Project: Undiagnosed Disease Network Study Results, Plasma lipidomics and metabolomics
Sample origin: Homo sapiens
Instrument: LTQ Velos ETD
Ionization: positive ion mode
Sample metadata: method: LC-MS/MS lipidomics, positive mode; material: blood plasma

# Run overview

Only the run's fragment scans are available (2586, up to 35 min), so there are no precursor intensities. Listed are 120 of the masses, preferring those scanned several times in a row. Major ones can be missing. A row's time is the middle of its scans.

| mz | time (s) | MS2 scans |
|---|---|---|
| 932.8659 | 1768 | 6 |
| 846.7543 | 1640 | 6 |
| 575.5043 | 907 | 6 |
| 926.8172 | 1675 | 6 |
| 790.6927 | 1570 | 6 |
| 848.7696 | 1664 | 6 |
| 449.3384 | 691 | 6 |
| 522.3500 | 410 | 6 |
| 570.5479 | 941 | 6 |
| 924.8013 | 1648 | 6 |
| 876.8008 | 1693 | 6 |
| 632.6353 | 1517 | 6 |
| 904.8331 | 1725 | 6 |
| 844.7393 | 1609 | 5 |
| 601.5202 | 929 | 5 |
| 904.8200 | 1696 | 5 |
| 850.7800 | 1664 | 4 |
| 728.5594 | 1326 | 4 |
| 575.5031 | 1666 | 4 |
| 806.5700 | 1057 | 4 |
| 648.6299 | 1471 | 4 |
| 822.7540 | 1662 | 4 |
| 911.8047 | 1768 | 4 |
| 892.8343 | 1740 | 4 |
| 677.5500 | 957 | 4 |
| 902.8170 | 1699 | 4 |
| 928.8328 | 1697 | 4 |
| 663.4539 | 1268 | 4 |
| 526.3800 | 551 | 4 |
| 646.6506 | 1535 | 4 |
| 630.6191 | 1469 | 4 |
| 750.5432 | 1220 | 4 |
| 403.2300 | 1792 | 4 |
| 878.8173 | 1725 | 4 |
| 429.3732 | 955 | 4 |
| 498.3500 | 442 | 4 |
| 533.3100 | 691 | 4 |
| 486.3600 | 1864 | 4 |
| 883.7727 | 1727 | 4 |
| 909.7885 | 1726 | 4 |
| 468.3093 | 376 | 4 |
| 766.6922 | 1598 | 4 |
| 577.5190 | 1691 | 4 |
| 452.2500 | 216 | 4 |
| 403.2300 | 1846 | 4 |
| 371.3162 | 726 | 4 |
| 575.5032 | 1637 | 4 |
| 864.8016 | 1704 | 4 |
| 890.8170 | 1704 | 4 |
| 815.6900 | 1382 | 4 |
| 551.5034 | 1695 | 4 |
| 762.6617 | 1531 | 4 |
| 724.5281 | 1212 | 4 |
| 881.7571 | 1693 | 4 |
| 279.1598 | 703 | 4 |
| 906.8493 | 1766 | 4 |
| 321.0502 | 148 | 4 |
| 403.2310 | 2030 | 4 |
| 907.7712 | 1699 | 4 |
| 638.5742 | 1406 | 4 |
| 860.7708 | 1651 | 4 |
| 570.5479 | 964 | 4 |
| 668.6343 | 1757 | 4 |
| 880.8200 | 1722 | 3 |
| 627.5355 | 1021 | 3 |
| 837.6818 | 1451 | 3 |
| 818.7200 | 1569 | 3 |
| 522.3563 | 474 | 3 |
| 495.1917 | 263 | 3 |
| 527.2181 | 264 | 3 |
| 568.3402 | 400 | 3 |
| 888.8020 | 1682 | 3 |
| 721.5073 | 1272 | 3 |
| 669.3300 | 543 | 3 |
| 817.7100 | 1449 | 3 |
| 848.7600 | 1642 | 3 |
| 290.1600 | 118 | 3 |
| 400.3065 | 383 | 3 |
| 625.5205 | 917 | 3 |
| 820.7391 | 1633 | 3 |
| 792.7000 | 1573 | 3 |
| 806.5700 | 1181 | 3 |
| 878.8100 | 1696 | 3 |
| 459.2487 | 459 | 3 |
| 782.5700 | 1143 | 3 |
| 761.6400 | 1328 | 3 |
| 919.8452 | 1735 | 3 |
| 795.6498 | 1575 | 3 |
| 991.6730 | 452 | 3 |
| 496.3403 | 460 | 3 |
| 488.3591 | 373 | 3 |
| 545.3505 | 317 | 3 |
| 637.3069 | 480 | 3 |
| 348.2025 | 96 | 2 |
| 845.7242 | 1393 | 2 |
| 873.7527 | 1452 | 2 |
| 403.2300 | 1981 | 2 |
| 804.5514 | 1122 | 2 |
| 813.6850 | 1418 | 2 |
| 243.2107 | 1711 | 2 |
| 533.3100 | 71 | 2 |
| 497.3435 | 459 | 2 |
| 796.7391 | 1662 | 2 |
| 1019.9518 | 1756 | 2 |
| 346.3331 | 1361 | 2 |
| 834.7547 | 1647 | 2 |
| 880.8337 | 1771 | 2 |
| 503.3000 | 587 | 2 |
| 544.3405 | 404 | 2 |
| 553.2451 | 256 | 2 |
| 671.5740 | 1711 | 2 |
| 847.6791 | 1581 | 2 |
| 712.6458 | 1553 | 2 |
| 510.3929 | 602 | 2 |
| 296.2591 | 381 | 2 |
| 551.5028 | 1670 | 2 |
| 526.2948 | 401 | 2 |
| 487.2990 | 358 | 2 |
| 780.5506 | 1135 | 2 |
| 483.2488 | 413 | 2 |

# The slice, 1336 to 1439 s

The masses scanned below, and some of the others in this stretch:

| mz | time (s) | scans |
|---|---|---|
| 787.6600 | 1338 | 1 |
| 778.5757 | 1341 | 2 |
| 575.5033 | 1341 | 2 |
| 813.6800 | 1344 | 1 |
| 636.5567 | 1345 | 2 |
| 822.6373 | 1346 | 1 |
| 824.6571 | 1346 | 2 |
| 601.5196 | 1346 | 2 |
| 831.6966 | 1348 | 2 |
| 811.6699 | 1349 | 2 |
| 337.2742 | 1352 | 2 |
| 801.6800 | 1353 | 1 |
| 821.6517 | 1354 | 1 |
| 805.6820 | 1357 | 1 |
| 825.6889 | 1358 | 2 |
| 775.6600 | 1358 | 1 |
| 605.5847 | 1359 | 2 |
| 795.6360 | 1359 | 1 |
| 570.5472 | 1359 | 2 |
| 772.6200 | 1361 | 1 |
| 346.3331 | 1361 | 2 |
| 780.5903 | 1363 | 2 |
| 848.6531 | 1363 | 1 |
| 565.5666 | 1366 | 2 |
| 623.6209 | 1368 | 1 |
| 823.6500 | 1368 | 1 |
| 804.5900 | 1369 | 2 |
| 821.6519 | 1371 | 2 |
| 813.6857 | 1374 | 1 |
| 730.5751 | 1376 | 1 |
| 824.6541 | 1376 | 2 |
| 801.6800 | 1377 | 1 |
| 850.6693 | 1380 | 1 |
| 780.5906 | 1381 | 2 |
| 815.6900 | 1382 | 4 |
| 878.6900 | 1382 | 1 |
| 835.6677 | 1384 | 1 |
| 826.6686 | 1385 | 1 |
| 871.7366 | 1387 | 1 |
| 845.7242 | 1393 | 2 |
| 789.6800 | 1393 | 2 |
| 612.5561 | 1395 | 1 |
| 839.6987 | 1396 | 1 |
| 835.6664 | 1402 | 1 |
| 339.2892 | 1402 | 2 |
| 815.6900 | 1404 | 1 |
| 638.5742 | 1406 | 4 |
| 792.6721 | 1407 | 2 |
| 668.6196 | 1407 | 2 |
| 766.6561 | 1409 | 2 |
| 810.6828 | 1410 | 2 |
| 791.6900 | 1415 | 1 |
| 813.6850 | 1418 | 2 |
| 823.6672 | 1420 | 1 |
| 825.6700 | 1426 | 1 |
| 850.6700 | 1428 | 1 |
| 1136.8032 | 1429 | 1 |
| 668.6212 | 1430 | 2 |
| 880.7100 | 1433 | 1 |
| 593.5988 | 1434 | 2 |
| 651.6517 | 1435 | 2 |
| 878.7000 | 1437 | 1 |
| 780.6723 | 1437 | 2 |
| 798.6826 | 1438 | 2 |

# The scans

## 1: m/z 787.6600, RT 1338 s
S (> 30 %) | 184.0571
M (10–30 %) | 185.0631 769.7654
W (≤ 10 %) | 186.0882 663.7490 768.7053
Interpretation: Ion formula probably C45H90N2O6P+. What was isolated is the M+2 isotope of that ion.

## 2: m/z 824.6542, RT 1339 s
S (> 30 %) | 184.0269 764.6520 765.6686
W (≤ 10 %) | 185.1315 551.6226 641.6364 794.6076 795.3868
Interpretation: Ion formula probably C48H91NO7P+. This scan alone may not settle the call.

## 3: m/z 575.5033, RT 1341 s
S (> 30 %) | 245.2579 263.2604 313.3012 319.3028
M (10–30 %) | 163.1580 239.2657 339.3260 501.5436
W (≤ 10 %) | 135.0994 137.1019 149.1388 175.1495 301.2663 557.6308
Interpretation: Ion formula probably C37H67O4+. This scan alone may not settle the call. Some main peaks are unassigned, so the spectrum may be mixed.

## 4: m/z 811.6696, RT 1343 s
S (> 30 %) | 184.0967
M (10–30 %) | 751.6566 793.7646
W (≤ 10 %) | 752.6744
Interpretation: Likely the lipid SM 42:3;O2 (C47H91N2O6P, [M+H]+). This scan alone may not settle the call.
Annotated peaks:
m/z 184.0967 C9H14NO3+

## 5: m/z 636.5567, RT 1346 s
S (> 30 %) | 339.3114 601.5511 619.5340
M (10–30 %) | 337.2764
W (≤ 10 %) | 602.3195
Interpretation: Ion formula probably C39H74NO5+.

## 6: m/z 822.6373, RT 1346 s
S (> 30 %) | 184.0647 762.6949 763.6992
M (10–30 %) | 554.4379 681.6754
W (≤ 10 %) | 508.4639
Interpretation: Ion formula probably C48H89NO7P+.

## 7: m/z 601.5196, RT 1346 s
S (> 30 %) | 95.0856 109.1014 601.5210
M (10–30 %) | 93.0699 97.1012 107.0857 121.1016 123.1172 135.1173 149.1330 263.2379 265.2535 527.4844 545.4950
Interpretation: Ion formula probably C39H69O4+.
Annotated peaks:
m/z 601.5210 C39H69O4+ precursor
m/z 545.4950 C36H65O3+ (loss of C3H4O)
m/z 527.4844 C36H63O2+ (loss of C3H6O2)
m/z 265.2535 C18H33O+
m/z 263.2379 C18H31O+
m/z 149.1330 C11H17+
m/z 135.1173 C10H15+
m/z 123.1172 C9H15+
m/z 121.1016 C9H13+
m/z 109.1014 C8H13+
m/z 107.0857 C8H11+
m/z 97.1012 C7H13+
m/z 95.0856 C7H11+
m/z 93.0699 C7H9+

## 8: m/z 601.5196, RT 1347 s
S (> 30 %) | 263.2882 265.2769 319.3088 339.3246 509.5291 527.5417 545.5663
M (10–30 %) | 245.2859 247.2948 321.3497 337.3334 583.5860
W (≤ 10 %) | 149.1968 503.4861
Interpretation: Ion formula probably C39H69O4+. This scan alone may not settle the call. Some main peaks are unassigned, so the spectrum may be mixed.

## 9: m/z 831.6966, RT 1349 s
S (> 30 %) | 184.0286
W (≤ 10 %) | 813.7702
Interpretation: Likely the lipid SM 42:1;O3 (C47H95N2O7P, [M+H]+). This scan alone may not settle the call.
Annotated peaks:
m/z 184.0286 C8H9O3P+•

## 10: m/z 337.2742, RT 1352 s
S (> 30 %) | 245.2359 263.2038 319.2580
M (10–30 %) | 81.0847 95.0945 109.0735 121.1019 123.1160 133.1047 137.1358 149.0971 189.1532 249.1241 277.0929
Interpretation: Ion formula probably C21H37O3+. Some main peaks are unassigned, so the spectrum may be mixed.

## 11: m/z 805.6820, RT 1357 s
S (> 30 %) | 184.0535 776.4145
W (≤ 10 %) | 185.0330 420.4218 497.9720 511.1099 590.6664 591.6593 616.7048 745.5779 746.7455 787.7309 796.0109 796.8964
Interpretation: Ion formula probably C45H94N2O7P+. This scan alone may not settle the call.
Annotated peaks:
m/z 185.0330 C3H10N2O5P+

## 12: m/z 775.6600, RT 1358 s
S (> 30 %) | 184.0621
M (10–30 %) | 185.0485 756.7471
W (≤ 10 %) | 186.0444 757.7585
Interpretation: Ion formula probably C44H90N2O6P+. What was isolated is the M+2 isotope of that ion.

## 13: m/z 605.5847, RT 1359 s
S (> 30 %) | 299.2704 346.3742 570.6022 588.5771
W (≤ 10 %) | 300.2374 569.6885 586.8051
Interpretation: Reads as inorganic or metal-containing ion. This scan alone may not settle the call.

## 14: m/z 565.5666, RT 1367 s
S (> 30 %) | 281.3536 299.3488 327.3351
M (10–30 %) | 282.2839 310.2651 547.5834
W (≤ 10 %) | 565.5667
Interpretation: Composition C36H73N2O2+; not identified further. This scan alone may not settle the call. Some main peaks are unassigned, so the spectrum may be mixed.

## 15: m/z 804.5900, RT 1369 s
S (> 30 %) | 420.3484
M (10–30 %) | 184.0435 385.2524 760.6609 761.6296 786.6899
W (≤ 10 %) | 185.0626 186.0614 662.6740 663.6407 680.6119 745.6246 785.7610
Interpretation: Composition C47H83NO7P+; not identified further. Class: Glycerophospholipids. This scan alone may not settle the call.
Annotated peaks:
m/z 420.3484 C26H46NO3+

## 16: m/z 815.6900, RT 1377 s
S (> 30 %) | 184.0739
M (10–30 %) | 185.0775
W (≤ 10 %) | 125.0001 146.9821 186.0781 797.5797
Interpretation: Tentatively the lipid SM 42:2;O2 (C47H93N2O6P, [M+H]+). What was isolated is the M+2 isotope of that ion.

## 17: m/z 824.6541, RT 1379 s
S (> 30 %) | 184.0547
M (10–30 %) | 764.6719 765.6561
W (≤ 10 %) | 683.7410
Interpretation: Ion formula probably C48H91NO7P+. This scan alone may not settle the call. Some main peaks are unassigned, so the spectrum may be mixed.

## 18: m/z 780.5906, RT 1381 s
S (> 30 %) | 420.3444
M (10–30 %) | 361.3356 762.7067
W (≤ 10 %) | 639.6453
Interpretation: Ion formula probably C45H83NO7P+. This scan alone may not settle the call.

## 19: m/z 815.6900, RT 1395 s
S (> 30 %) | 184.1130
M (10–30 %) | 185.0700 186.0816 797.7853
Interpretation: Tentatively the lipid SM 42:2;O2 (C47H93N2O6P, [M+H]+). What was isolated is the M+2 isotope of that ion.

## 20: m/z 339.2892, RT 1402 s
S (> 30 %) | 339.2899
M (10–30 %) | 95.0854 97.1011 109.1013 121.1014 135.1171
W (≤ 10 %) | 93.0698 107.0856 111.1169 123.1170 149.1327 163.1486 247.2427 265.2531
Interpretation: Composition C21H39O3+; not identified further.
Annotated peaks:
m/z 339.2899 C21H39O3+ precursor
m/z 265.2531 C18H33O+ (loss of C3H6O2)
m/z 247.2427 C18H31+ (loss of C3H8O3)
m/z 163.1486 C12H19+ (loss of C9H20O3)
m/z 149.1327 C11H17+ (loss of C10H22O3)
m/z 135.1171 C10H15+
m/z 123.1170 C9H15+
m/z 121.1014 C9H13+
m/z 111.1169 C8H15+
m/z 109.1013 C8H13+
m/z 107.0856 C8H11+
m/z 97.1011 C7H13+
m/z 95.0854 C7H11+
m/z 93.0698 C7H9+

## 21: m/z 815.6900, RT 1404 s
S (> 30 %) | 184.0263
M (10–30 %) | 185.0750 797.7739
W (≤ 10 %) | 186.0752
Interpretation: Ion formula probably C47H94N2O6P+. What was isolated is the M+2 isotope of that ion.

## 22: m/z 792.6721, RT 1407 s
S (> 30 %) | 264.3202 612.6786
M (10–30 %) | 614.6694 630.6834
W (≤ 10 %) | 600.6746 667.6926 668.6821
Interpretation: Composition C48H90NO7+; not identified further. This scan alone may not settle the call.

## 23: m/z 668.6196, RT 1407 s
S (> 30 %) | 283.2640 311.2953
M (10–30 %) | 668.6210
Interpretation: Ion formula probably C41H82NO5+.
Annotated peaks:
m/z 668.6210 C41H82NO5+ precursor
m/z 311.2953 C20H39O2+
m/z 283.2640 C18H35O2+

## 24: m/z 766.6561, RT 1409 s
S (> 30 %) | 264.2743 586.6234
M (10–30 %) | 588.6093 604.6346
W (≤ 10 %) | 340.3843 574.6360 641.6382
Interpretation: Composition C46H88NO7+; not identified further. This scan alone may not settle the call.

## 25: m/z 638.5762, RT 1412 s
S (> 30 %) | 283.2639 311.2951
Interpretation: Ion formula probably C39H76NO5+.
Annotated peaks:
m/z 311.2951 C20H39O2+
m/z 283.2639 C18H35O2+

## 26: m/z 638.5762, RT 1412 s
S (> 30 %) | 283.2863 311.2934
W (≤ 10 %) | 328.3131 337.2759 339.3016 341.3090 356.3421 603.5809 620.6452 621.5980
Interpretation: Ion formula probably C39H76NO5+. This scan alone may not settle the call.

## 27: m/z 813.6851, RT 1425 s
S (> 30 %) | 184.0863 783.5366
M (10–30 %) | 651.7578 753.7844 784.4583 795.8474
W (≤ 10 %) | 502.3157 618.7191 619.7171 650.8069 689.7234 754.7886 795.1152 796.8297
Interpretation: Likely the lipid SM 42:2;O2 (C47H93N2O6P, [M+H]+). This scan alone may not settle the call.

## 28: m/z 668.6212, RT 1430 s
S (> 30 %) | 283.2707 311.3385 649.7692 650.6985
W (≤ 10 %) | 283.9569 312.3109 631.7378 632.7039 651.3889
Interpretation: Ion formula probably C41H82NO5+. This scan alone may not settle the call. Some main peaks are unassigned, so the spectrum may be mixed.

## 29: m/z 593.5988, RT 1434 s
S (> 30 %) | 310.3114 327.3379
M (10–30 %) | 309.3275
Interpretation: Likely CCCCCCCCCCCCCCCCCC(=O)NCCNC(=O)CCCCCCCCCCCCCCCCC or a close isomer (C38H76N2O2, [M+H]+).
Annotated peaks:
m/z 327.3379 C20H43N2O+
m/z 310.3114 C20H40NO+
m/z 309.3275 C20H41N2+

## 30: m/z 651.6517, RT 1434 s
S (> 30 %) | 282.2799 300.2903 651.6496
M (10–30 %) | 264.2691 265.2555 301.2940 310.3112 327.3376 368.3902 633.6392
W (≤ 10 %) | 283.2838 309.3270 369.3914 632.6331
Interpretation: Reads as inorganic or metal-containing ion. This scan alone may not settle the call.

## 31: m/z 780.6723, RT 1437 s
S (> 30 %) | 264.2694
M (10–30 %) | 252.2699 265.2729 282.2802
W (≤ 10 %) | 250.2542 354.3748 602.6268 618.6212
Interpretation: C47H90NO7+; most likely C47H91NO8 as [M+H-H2O]+. No structure assigned. Class: Sphingolipids.
Annotated peaks:
m/z 602.6268 C41H80NO+ (loss of C6H10O6)
m/z 282.2802 C18H36NO+
m/z 264.2694 C18H34N+
m/z 252.2699 C17H34N+
m/z 250.2542 C17H32N+

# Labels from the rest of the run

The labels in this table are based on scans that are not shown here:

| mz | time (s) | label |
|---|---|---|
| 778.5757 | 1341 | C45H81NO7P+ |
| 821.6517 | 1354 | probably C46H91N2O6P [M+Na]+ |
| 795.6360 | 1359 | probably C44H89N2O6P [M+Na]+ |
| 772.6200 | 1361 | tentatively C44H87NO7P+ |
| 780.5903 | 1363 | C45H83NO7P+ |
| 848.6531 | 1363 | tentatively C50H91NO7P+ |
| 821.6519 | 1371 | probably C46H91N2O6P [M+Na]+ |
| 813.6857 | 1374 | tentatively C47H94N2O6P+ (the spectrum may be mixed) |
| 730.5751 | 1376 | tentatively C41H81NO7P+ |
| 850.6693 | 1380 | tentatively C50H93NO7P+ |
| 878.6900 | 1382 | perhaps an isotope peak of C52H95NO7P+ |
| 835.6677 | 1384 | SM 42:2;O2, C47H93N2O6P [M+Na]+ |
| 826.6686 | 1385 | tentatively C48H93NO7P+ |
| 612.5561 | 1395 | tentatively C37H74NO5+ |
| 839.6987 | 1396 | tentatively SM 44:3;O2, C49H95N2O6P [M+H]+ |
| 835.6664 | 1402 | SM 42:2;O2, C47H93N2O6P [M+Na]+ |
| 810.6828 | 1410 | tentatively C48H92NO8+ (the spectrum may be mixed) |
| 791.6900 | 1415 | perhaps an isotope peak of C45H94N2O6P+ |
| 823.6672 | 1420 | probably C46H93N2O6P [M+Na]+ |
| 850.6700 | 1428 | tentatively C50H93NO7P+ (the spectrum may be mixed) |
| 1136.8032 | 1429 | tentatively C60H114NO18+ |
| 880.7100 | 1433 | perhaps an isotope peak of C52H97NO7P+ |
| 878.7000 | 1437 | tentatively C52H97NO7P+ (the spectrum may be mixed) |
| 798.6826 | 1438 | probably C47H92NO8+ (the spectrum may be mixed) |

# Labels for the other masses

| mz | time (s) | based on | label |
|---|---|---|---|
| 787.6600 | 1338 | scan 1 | perhaps an isotope peak of C45H90N2O6P+ |
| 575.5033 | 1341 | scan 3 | tentatively C37H67O4+ (the spectrum may be mixed) |
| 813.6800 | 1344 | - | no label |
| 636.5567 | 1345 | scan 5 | tentatively C39H74NO5+ |
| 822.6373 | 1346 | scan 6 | tentatively C48H89NO7P+ |
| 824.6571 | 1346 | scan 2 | tentatively C48H91NO7P+ |
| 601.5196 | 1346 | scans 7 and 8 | tentatively C39H69O4+ |
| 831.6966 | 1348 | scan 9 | likely SM 42:1;O3, C47H95N2O7P [M+H]+ |
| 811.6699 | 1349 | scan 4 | likely SM 42:3;O2, C47H91N2O6P [M+H]+ |
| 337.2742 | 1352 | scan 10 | tentatively C21H37O3+ (the spectrum may be mixed) |
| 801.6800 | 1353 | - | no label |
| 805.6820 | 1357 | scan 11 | tentatively C45H94N2O7P+ |
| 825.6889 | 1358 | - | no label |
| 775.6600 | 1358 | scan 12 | perhaps an isotope peak of C44H90N2O6P+ |
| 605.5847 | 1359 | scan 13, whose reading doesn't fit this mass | no label |
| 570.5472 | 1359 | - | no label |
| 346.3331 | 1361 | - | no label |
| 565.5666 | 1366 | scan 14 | probably C36H73N2O2+ (the spectrum may be mixed) |
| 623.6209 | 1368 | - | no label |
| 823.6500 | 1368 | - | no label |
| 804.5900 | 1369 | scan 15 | probably C47H83NO7P+ |
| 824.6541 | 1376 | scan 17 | tentatively C48H91NO7P+ (the spectrum may be mixed) |
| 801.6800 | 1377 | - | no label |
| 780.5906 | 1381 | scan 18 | tentatively C45H83NO7P+ |
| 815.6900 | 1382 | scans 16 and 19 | perhaps an isotope peak of C47H94N2O6P+ |
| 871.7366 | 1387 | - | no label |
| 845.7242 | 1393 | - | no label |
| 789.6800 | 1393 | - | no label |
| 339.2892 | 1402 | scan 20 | C21H39O3+ |
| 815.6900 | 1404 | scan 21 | perhaps an isotope peak of C47H94N2O6P+ |
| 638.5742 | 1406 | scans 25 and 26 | tentatively C39H76NO5+ |
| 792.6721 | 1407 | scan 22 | probably C48H90NO7+ |
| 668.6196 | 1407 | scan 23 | tentatively C41H82NO5+ |
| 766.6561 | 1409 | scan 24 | probably C46H88NO7+ |
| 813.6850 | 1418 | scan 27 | likely SM 42:2;O2, C47H93N2O6P [M+H]+ |
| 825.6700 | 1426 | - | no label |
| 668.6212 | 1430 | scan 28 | tentatively C41H82NO5+ (the spectrum may be mixed) |
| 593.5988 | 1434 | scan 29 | likely CCCCCCCCCCCCCCCCCC(=O)NCCNC(=O)CCCCCCCCCCCCCCCCC or an isomer, C38H76N2O2 [M+H]+, usually a lab contaminant |
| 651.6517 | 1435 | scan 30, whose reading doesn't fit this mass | no label |
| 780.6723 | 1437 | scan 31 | probably C47H91NO8 [M+H-H2O]+ |